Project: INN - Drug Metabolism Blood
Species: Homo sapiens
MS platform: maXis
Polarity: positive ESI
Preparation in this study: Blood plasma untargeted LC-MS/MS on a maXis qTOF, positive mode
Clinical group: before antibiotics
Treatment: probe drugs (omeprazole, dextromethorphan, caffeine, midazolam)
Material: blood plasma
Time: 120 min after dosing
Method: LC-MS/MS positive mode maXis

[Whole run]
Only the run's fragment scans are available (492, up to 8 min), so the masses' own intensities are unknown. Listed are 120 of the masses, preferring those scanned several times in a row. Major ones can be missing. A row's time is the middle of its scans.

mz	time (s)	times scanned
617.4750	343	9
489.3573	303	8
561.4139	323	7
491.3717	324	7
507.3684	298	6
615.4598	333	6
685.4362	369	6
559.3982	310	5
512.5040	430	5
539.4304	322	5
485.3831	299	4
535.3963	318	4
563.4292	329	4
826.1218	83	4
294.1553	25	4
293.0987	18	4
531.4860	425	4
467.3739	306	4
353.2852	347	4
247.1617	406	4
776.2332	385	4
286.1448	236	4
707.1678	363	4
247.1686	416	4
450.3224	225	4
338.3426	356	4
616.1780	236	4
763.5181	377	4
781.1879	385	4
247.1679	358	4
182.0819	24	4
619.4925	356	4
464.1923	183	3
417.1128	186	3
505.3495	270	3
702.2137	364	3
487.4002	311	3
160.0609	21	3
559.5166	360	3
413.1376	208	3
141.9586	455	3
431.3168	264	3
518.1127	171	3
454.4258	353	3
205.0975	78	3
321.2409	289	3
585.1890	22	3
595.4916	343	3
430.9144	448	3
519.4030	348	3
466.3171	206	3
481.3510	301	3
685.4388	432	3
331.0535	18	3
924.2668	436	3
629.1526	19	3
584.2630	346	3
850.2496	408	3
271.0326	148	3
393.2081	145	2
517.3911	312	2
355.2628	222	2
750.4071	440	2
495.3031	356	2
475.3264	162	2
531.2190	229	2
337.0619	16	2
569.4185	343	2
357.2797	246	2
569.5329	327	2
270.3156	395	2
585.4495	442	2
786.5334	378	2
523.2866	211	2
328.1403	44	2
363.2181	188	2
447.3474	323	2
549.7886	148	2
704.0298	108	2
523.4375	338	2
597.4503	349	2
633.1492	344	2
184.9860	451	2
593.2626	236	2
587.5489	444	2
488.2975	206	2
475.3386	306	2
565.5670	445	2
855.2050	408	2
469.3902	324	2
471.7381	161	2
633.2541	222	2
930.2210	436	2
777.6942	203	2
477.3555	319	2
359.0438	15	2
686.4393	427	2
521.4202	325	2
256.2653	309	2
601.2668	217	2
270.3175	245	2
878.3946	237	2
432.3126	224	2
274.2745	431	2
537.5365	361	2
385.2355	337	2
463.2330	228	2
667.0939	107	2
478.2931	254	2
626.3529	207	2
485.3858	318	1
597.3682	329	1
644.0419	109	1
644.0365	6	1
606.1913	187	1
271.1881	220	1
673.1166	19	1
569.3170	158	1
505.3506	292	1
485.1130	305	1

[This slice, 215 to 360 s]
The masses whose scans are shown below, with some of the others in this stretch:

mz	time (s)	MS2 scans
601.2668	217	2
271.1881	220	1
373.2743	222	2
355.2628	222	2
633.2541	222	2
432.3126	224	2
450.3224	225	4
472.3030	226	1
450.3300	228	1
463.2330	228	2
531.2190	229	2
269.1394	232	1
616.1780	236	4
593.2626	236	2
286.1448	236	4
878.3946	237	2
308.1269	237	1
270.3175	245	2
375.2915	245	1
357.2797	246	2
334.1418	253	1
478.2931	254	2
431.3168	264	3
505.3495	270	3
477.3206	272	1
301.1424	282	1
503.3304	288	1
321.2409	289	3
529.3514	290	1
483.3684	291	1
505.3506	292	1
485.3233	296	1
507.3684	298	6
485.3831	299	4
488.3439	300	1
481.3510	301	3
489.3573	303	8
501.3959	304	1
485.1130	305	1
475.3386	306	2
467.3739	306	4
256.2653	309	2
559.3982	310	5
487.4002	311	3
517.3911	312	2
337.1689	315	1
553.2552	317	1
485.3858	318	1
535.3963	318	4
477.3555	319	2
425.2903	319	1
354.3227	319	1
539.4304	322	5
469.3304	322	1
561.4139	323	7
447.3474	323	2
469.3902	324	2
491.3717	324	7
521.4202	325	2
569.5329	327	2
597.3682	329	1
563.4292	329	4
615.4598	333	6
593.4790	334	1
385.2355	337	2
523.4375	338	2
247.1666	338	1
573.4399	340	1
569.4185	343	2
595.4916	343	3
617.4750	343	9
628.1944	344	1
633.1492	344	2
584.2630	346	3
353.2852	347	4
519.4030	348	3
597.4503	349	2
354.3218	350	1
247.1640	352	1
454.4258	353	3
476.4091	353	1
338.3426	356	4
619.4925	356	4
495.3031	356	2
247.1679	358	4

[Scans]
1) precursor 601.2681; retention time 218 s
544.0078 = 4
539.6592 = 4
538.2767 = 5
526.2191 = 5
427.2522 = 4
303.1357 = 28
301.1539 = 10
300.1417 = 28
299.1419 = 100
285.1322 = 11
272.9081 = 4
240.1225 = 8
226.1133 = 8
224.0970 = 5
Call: Ion formula probably C33H37N4O7+. This scan alone may not settle the call. (p = 0.78).
Peak assignments: 240.1225: C12H18NO4+ | 526.2191: C32H32NO6+ (CH5N3O lost)

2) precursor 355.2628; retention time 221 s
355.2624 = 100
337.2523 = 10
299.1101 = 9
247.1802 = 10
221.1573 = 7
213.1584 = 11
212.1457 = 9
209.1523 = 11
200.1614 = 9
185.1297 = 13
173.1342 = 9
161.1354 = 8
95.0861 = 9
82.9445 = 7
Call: Ion formula probably C24H35O2+.

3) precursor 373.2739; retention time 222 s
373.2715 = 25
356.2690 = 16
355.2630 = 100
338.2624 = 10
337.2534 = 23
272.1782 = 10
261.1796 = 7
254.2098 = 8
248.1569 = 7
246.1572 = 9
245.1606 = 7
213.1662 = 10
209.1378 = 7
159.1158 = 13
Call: Ion C24H37O3+, likely [M+H]+ of C24H36O3; structure open. (p = 0.77). Likely class: Steroids and steroid derivatives.
Peak assignments: 159.1158: C12H15+ | 213.1662: C16H21+ (C8H16O3 lost) | 337.2534: C24H33O+ (2 H2O lost) | 355.2630: C24H35O2+ (H2O lost) | 373.2715: C24H37O3+ precursor

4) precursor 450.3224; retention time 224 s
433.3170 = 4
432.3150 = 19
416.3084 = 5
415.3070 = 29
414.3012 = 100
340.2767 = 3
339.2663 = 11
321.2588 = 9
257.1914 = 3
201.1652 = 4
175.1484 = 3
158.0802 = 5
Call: Level 2: Glycoursodeoxycholic acid | C26H43NO5 | [M+H]+ | OC1CC2CC(O)CCC2(C)C2CCC3(C)C(C(C)CCC(=O)NCC(=O)O)CCC3C12 Ambiguous: Glycohyodeoxycholic acid (CC(CCC(=O)NCC(=O)O)C1CCC2C3CC(O)C4CC(O)CCC4(C)C3CCC12C) fits too. (Lipids and lipid-like molecules / Steroids and steroid derivatives).
Peak assignments: 158.0802: C7H12NO3+ | 175.1484: C13H19+ | 201.1652: C15H21+ | 257.1914: C18H25O+ (C8H19NO4 lost) | 321.2588: C24H33+ | 339.2663: C24H35O+ | 414.3012: C26H40NO3+ (2 H2O lost) | 432.3150: C26H42NO4+ (H2O lost)

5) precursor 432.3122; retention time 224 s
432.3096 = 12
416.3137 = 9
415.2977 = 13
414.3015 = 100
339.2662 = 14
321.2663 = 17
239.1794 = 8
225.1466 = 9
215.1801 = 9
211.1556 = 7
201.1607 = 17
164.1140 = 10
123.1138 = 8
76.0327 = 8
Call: Appears at about the same time as scan 4, and together they fit one molecule, C26H43NO5, as [M+H]+ there and [M+H-H2O]+ here. The ion is then C26H42NO4+.
Peak assignments: 215.1801: C16H23+ | 225.1466: C13H21O3+ | 239.1794: C18H23+ (C8H19NO4 lost) | 339.2662: C24H35O+ (C2H7NO3 lost) | 414.3015: C26H40NO3+ (H2O lost) | 432.3096: C26H42NO4+ precursor

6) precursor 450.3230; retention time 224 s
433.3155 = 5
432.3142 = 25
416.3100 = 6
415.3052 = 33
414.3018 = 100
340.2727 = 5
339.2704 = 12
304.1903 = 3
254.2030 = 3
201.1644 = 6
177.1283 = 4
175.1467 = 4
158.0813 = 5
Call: Neutral formula C26H43NO5 ([M+H]+); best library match Glycoursodeoxycholic acid, SMILES CC(CCC(=O)NCC(=O)O)C1CCC2C3C(O)CC4CC(O)CCC4(C)C3CCC12C. (Steroids and steroid derivatives).
Peak assignments: 158.0813: C7H12NO3+ (piece *C(C)CCC(=O)NCC(=O)O) | 175.1467: C13H19+ | 177.1283: C12H17O+ | 201.1644: C15H21+ | 304.1903: C18H26NO3+ (C8H18O2 lost) | 339.2704: C24H35O+ | 414.3018: C26H40NO3+ (2 H2O lost) | 432.3142: C26H42NO4+ (H2O lost)

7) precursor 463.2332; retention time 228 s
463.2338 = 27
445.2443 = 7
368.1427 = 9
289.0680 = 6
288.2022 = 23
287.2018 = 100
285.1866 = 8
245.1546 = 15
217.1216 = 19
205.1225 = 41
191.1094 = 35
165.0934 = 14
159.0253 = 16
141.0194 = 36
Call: The ion is C25H35O8+. (p = 0.97).
Peak assignments: 141.0194: C6H5O4+ | 205.1225: C13H17O2+ | 217.1216: C14H17O2+ | 245.1546: C16H21O2+ | 285.1866: C19H25O2+ (C6H10O6 lost) | 287.2018: C19H27O2+ (C6H8O6 lost) | 289.0680: C15H13O6+ (C10H22O2 lost) | 463.2338: C25H35O8+ precursor

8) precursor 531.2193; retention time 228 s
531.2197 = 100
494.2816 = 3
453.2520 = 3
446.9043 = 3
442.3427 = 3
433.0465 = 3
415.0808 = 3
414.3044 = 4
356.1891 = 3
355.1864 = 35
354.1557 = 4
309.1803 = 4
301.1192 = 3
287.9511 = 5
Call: The ion is C26H36NaO10+. This scan alone may not settle the call. (p = 0.95).
Peak assignments: 309.1803: C19H26NaO2+ | 355.1864: C20H28NaO4+ (C6H8O6 lost) | 531.2197: C26H36NaO10+ precursor

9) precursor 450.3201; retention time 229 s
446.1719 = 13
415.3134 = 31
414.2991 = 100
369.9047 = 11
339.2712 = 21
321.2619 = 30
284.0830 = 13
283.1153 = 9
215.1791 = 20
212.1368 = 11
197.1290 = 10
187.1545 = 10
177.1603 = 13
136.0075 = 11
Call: [M+H]+ of C26H43NO5; best candidate, uncertain: glycodeoxycholic acid, CC(CCC(=O)NCC(=O)O)C1CCC2C3CCC4CC(O)CCC4(C)C3CC(O)C12C. (p = 0.56). Likely class: Steroids and steroid derivatives.
Ranked candidates for C26H43NO5 [M+H]+: glycodeoxycholic acid, CC(CCC(=O)NCC(=O)O)C1CCC2C3CCC4CC(O)CCC4(C)C3CC(O)C12C (56%) | Glycohyodeoxycholic acid, CC(CCC(=O)NCC(=O)O)C1CCC2C3CC(O)C4CC(O)CCC4(C)C3CCC12C (3%) | none of these (41%)
Peak assignments: 215.1791: C16H23+ | 321.2619: C17H37O5+ (C9H7N lost) | 339.2712: C24H35O+ | 414.2991: C26H40NO3+ (2 H2O lost)

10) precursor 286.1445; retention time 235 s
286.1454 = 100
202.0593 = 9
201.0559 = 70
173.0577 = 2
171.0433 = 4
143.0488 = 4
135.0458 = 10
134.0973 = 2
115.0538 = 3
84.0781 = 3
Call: C17H19NO3, seen as [M+H]+. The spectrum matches Piperine, O=C(C=CC=Cc1ccc2c(c1)OCO2)N1CCCCC1 (MSI level 2). (Alkaloids and derivatives).
Peak assignments: 115.0538: C9H7+ (C8H13NO3 lost) | 135.0458: C8H7O2+ (C9H13NO lost) | 143.0488: C10H7O+ (C7H13NO2 lost) | 171.0433: C11H7O2+ (C6H13NO lost) | 173.0577: C11H9O2+ (piece *C=CC=Cc1ccc2c(c1)OCO2) | 201.0559: C12H9O3+ (piece *C(=O)C=CC=Cc1ccc2c(c1)OCO2) | 286.1454: C17H20NO3+ precursor

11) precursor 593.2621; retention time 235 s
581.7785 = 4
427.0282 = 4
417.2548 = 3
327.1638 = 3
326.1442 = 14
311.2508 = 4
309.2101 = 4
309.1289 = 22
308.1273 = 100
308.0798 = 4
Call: Elutes with scan 10, and the two masses fit one molecule, C17H19NO3, as [M+H]+ there and [2M+Na]+ here. So this ion is probably C34H38N2NaO6+.

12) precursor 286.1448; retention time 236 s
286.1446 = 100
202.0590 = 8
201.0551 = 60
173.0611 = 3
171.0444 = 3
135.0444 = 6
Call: Level 2: Piperine | C17H19NO3 | [M+H]+ | O=C(C=CC=Cc1ccc2c(c1)OCO2)N1CCCCC1. (Alkaloids and derivatives).
Peak assignments: 135.0444: C8H7O2+ (C9H13NO lost) | 171.0444: C11H7O2+ (C6H13NO lost) | 173.0611: C11H9O2+ (piece *C=CC=Cc1ccc2c(c1)OCO2) | 201.0551: C12H9O3+ (piece *C(=O)C=CC=Cc1ccc2c(c1)OCO2) | 286.1446: C17H20NO3+ precursor

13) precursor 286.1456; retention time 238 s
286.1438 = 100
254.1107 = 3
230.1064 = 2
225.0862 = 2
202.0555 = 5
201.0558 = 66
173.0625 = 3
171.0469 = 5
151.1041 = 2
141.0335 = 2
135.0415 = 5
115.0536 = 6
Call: The ion is C17H20NO3+. (p = 0.92). Likely class: Benzodioxoles. This scan alone may not settle the call.
Peak assignments: 115.0536: C9H7+ (C8H13NO3 lost) | 201.0558: C12H9O3+ (C5H11N lost) | 286.1438: C17H20NO3+ precursor

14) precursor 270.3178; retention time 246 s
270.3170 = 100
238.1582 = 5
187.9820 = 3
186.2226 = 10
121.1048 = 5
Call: Ion formula probably C18H40N+. This scan alone may not settle the call.

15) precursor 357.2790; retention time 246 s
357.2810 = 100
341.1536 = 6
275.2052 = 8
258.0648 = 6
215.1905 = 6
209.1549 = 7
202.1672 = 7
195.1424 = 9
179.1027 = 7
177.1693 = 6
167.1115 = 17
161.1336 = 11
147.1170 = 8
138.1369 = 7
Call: The ion is C24H37O2+. This scan alone may not settle the call.

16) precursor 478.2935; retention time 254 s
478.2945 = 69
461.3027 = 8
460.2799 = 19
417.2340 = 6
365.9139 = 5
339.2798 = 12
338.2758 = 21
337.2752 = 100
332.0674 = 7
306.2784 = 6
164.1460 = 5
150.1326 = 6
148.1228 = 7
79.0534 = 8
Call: [M+H]+ of LPE 18:2, C23H44NO7P (rule-based lipid annotation). Double-bond position and branching are not determined.
Peak assignments: 79.0534: C6H7+ | 306.2784: C20H36NO+ (C3H9O6P lost) | 337.2752: C21H37O3+ (C2H8NO4P lost) | 460.2799: C23H43NO6P+ (H2O lost) | 478.2945: C23H45NO7P+ precursor

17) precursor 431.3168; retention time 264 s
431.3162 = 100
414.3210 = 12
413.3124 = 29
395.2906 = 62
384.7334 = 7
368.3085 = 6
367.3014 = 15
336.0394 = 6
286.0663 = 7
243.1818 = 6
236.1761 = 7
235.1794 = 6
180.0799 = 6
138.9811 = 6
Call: Ion formula probably C27H43O4+. (p = 0.62).
Peak assignments: 367.3014: C26H39O+ (CH2O2 + H2O lost) | 395.2906: C27H39O2+ (2 H2O lost) | 431.3162: C27H43O4+ precursor

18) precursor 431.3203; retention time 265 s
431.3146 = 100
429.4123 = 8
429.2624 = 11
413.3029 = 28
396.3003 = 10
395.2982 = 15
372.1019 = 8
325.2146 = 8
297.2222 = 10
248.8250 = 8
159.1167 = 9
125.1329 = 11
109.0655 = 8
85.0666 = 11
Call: The ion is C27H43O4+. This scan alone may not settle the call.

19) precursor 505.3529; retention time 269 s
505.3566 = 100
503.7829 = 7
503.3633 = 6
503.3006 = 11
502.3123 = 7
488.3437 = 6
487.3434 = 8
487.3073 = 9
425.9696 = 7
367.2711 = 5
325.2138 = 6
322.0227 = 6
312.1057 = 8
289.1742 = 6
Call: Ion formula probably C28H50NaO6+. This scan alone may not settle the call.

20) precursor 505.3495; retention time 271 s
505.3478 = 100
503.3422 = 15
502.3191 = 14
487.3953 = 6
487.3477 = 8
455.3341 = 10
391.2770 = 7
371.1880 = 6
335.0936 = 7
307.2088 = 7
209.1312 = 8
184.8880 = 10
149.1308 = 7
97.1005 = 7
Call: Ion formula probably C28H50NaO6+. This scan alone may not settle the call.

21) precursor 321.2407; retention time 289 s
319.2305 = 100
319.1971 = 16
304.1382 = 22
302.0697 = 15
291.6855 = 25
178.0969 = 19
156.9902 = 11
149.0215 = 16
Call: The ion is C20H33O3+. This scan alone may not settle the call.

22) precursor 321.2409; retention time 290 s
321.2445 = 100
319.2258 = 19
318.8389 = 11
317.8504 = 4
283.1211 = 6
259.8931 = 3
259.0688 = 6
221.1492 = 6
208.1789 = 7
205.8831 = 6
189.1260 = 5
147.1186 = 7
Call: The ion is C20H33O3+. This scan alone may not settle the call.

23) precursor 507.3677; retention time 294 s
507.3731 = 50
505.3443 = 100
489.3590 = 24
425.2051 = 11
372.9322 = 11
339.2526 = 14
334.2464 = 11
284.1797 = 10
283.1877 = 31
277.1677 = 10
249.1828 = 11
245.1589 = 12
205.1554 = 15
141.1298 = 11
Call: Ion formula probably C28H52NaO6+. This scan alone may not settle the call.

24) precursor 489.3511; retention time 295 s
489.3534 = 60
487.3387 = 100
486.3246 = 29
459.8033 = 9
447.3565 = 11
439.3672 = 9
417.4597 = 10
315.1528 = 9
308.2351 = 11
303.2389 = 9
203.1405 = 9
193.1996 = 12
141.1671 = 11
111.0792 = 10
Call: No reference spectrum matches. Tentative formulas, best first: C25H49N2O7+, score 0.12.

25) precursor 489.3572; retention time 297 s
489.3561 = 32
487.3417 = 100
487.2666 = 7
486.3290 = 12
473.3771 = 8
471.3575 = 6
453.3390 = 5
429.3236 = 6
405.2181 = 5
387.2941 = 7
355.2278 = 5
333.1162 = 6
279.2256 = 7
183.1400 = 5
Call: The ion is C30H49O5+. This scan alone may not settle the call.

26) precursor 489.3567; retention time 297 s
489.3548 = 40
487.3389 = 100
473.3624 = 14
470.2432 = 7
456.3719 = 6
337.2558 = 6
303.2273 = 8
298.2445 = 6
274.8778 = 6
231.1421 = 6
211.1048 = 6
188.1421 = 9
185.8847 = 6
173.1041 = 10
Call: The ion is C30H49O5+. This scan alone may not settle the call.

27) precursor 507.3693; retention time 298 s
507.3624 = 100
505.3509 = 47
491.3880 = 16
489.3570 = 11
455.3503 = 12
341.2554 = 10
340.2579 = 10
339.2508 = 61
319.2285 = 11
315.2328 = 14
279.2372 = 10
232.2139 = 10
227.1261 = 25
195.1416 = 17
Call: Ion formula probably C30H51O6+.

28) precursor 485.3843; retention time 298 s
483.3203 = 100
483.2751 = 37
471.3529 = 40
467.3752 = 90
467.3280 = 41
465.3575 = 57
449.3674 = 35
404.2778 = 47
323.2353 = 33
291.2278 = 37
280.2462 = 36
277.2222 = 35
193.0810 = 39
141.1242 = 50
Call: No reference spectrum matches. No confident formula. Neutral losses: H2O to 467.3752.

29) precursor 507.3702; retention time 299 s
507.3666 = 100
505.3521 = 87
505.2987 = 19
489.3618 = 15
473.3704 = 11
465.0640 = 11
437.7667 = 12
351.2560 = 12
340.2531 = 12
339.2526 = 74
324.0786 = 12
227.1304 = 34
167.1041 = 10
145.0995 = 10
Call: Ion formula probably C28H52NaO6+. This scan alone may not settle the call.

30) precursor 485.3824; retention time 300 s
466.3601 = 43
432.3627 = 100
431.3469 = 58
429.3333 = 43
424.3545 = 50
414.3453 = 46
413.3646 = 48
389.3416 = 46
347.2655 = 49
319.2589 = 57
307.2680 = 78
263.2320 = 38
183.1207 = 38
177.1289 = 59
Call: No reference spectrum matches. No confident formula. Neutral losses: 3 H2O to 431.3469.

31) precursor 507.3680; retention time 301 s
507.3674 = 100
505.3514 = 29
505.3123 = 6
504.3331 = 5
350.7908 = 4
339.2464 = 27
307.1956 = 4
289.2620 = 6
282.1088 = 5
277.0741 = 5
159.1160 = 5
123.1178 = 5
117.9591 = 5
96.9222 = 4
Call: Ion formula probably C30H51O6+. This scan alone may not settle the call.

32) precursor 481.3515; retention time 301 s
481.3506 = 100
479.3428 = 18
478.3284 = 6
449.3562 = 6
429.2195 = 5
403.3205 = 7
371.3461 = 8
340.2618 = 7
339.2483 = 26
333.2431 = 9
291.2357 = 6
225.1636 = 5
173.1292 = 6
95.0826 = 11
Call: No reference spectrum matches. No confident formula.

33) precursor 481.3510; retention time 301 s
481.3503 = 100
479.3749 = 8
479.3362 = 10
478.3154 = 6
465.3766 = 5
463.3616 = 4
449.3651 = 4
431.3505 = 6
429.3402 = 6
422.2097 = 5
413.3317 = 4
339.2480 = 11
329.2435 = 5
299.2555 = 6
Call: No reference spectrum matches. No confident formula.

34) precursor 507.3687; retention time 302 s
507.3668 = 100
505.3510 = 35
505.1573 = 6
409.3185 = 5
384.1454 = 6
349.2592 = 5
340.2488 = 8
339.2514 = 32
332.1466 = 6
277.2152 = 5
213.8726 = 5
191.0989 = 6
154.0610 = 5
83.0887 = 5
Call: Ion formula probably C28H52NaO6+. This scan alone may not settle the call.

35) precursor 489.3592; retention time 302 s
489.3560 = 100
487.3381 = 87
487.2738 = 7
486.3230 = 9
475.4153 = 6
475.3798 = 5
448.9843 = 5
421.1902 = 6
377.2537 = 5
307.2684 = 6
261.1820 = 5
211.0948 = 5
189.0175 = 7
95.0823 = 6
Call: The ion is C30H49O5+. This scan alone may not settle the call.

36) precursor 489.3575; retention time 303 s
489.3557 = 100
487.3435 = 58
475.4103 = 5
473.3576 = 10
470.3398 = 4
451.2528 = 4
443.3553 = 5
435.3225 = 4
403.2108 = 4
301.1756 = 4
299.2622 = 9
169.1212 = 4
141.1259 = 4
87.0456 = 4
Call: Ion formula probably C28H50NaO5+. Another ion of the same compound would help confirm this.

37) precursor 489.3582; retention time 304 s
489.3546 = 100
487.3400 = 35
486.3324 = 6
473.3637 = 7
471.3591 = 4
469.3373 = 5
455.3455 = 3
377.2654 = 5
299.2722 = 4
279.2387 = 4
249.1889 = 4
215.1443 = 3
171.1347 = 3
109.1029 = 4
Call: The ion is C30H49O5+. This scan alone may not settle the call.

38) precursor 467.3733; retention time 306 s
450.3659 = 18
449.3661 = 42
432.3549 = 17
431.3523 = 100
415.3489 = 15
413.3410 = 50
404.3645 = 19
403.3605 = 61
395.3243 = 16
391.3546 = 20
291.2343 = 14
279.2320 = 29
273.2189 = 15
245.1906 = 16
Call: Ion formula probably C28H51O5+. (p = 0.80).
Peak assignments: 245.1906: C17H25O+ | 279.2320: C18H31O2+ (C10H20O3 lost) | 291.2343: C19H31O2+ (C9H20O3 lost) | 391.3546: C26H47O2+ (C2H4O3 lost) | 403.3605: C27H47O2+ (CH2O2 + H2O lost) | 413.3410: C28H45O2+ (3 H2O lost) | 431.3523: C28H47O3+ (2 H2O lost) | 449.3661: C28H49O4+ (H2O lost)

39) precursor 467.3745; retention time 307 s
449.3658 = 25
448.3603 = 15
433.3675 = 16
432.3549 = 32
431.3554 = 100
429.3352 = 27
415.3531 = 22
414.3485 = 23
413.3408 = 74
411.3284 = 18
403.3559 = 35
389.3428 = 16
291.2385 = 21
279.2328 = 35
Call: Ion formula probably C28H51O5+. (p = 0.80).
Peak assignments: 279.2328: C18H31O2+ (C10H20O3 lost) | 389.3428: C26H45O2+ (C2H6O3 lost) | 403.3559: C27H47O2+ (CH2O2 + H2O lost) | 413.3408: C28H45O2+ (3 H2O lost) | 431.3554: C28H47O3+ (2 H2O lost) | 449.3658: C28H49O4+ (H2O lost)

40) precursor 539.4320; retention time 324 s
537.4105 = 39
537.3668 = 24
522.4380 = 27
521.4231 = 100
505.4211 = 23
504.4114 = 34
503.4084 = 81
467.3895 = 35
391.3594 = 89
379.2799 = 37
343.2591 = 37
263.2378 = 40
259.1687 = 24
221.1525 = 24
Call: Ion formula probably C32H59O6+. (p = 0.53).
Ranked candidates for C32H58O6 [M+H]+: 13,20-dioxodotriacontanedioic acid, O=C(O)CCCCCCCCCCCC(=O)CCCCCCC(=O)CCCCCCCCCCCC(=O)O (21%) | none of these (79%)
Peak assignments: 221.1525: C14H21O2+ | 259.1687: C17H23O2+ | 263.2378: C18H31O+ | 379.2799: C23H39O4+ (C9H20O2 lost) | 391.3594: C26H47O2+ (C6H12O4 lost) | 467.3895: C32H51O2+ | 503.4084: C32H55O4+ (2 H2O lost) | 521.4231: C32H57O5+ (H2O lost)

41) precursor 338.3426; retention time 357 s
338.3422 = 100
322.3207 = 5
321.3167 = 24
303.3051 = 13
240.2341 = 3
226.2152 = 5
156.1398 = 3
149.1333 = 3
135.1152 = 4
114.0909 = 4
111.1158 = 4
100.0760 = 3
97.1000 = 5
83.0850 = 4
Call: C22H43NO, seen as [M+H]+: FA 22:1 amide. Compound class: fatty acid amide.
Peak assignments: 83.0850: C6H11+ | 97.1000: C7H13+ | 100.0760: C5H10NO+ | 111.1158: C8H15+ | 114.0909: C6H12NO+ | 135.1152: C10H15+ | 149.1333: C11H17+ | 156.1398: C9H18NO+ (C13H26 lost) | 226.2152: C14H28NO+ (C8H16 lost) | 240.2341: C15H30NO+ (C7H14 lost) | 303.3051: C22H39+ (H2O + NH3 lost) | 321.3167: C22H41O+ (NH3 lost) | 338.3422: C22H44NO+ precursor

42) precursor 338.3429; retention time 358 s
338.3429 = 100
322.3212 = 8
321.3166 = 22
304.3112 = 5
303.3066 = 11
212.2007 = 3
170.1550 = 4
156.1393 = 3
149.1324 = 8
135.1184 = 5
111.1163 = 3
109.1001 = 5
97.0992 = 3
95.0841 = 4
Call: [M+H]+ of FA 22:1 amide, C22H43NO. (p = 0.94).
Peak assignments: 95.0841: C7H11+ | 109.1001: C8H13+ | 111.1163: C8H15+ | 135.1184: C10H15+ | 149.1324: C11H17+ | 156.1393: C9H18NO+ (C13H26 lost) | 170.1550: C10H20NO+ (C12H24 lost) | 212.2007: C13H26NO+ (C9H18 lost) | 303.3066: C22H39+ (H2O + NH3 lost) | 321.3166: C22H41O+ (NH3 lost) | 338.3429: C22H44NO+ precursor

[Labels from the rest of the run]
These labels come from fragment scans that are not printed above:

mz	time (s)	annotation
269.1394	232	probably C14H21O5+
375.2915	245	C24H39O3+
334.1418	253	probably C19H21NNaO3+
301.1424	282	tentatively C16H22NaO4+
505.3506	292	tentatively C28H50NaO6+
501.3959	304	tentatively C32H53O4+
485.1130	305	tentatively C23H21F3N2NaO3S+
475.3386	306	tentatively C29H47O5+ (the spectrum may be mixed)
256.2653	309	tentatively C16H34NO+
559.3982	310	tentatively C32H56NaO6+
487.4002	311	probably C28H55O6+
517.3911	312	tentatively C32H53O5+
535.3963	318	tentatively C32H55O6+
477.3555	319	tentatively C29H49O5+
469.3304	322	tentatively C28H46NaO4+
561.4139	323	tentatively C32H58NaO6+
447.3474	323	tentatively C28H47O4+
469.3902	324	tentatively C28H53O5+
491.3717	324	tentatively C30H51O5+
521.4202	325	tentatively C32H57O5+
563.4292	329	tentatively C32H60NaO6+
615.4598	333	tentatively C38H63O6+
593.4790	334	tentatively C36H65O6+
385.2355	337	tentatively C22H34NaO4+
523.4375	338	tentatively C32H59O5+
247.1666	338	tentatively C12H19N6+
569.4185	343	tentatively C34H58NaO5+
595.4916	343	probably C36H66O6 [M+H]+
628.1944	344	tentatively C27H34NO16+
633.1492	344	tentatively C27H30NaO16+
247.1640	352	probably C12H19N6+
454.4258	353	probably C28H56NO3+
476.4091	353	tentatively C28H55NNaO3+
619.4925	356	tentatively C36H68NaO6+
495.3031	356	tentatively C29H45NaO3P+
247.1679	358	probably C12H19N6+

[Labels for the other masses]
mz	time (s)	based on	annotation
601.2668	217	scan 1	tentatively C33H37N4O7+
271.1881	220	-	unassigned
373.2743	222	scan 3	probably C24H36O3 [M+H]+
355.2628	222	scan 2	tentatively C24H35O2+
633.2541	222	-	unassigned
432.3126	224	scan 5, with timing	probably [M+H-H2O]+ of the molecule that gives 450.3224 (putatively Glycoursodeoxycholic acid or an isomer)
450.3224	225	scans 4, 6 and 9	putatively Glycoursodeoxycholic acid or an isomer, C26H43NO5 [M+H]+
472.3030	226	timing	probably [M+Na]+ of the molecule that gives 450.3224 (putatively Glycoursodeoxycholic acid or an isomer)
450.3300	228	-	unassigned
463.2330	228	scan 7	C25H35O8+
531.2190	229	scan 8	probably C26H36NaO10+
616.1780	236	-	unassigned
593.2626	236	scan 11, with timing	probably [2M+Na]+ of the molecule that gives 286.1448 (putatively Piperine)
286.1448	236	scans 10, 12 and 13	putatively Piperine, C17H19NO3 [M+H]+
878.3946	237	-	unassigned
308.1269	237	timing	probably [M+Na]+ of the molecule that gives 286.1448 (putatively Piperine)
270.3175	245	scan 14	tentatively C18H40N+
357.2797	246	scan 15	probably C24H37O2+
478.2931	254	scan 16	LPE 18:2, C23H44NO7P [M+H]+
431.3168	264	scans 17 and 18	tentatively C27H43O4+
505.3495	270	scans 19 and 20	tentatively C28H50NaO6+
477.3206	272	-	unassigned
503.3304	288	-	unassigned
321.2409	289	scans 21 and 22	probably C20H33O3+
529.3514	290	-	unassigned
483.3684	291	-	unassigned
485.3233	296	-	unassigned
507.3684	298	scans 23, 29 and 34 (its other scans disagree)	tentatively C28H52NaO6+
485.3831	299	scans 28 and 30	unassigned
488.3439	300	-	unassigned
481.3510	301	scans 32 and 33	unassigned
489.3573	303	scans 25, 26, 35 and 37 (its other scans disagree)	probably C30H49O5+
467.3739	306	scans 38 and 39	tentatively C28H51O5+
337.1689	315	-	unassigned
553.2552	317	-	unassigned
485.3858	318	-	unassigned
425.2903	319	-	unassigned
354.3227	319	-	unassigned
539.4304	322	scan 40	tentatively C32H59O6+
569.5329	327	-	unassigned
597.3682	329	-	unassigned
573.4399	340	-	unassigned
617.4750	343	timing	probably [M+Na]+ of the molecule that gives 595.4916 (C36H66O6)
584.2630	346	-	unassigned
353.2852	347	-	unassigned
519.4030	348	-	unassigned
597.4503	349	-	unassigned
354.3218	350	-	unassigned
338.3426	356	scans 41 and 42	putatively FA 22:1 amide, C22H43NO [M+H]+, usually a lab contaminant

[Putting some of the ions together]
- At 225 s, 3 masses probably come from one molecule, putatively Glycoursodeoxycholic acid or an isomer (C26H43NO5): 450.3224 [M+H]+, 472.3030 [M+Na]+ and 432.3126 [M+H-H2O]+.
- At 236 s, 3 masses probably come from one molecule, putatively Piperine (C17H19NO3): 286.1448 [M+H]+, 308.1269 [M+Na]+ and 593.2626 [2M+Na]+.
- At 343 s, 2 masses probably come from one molecule, C36H66O6: 595.4916 [M+H]+ and 617.4750 [M+Na]+.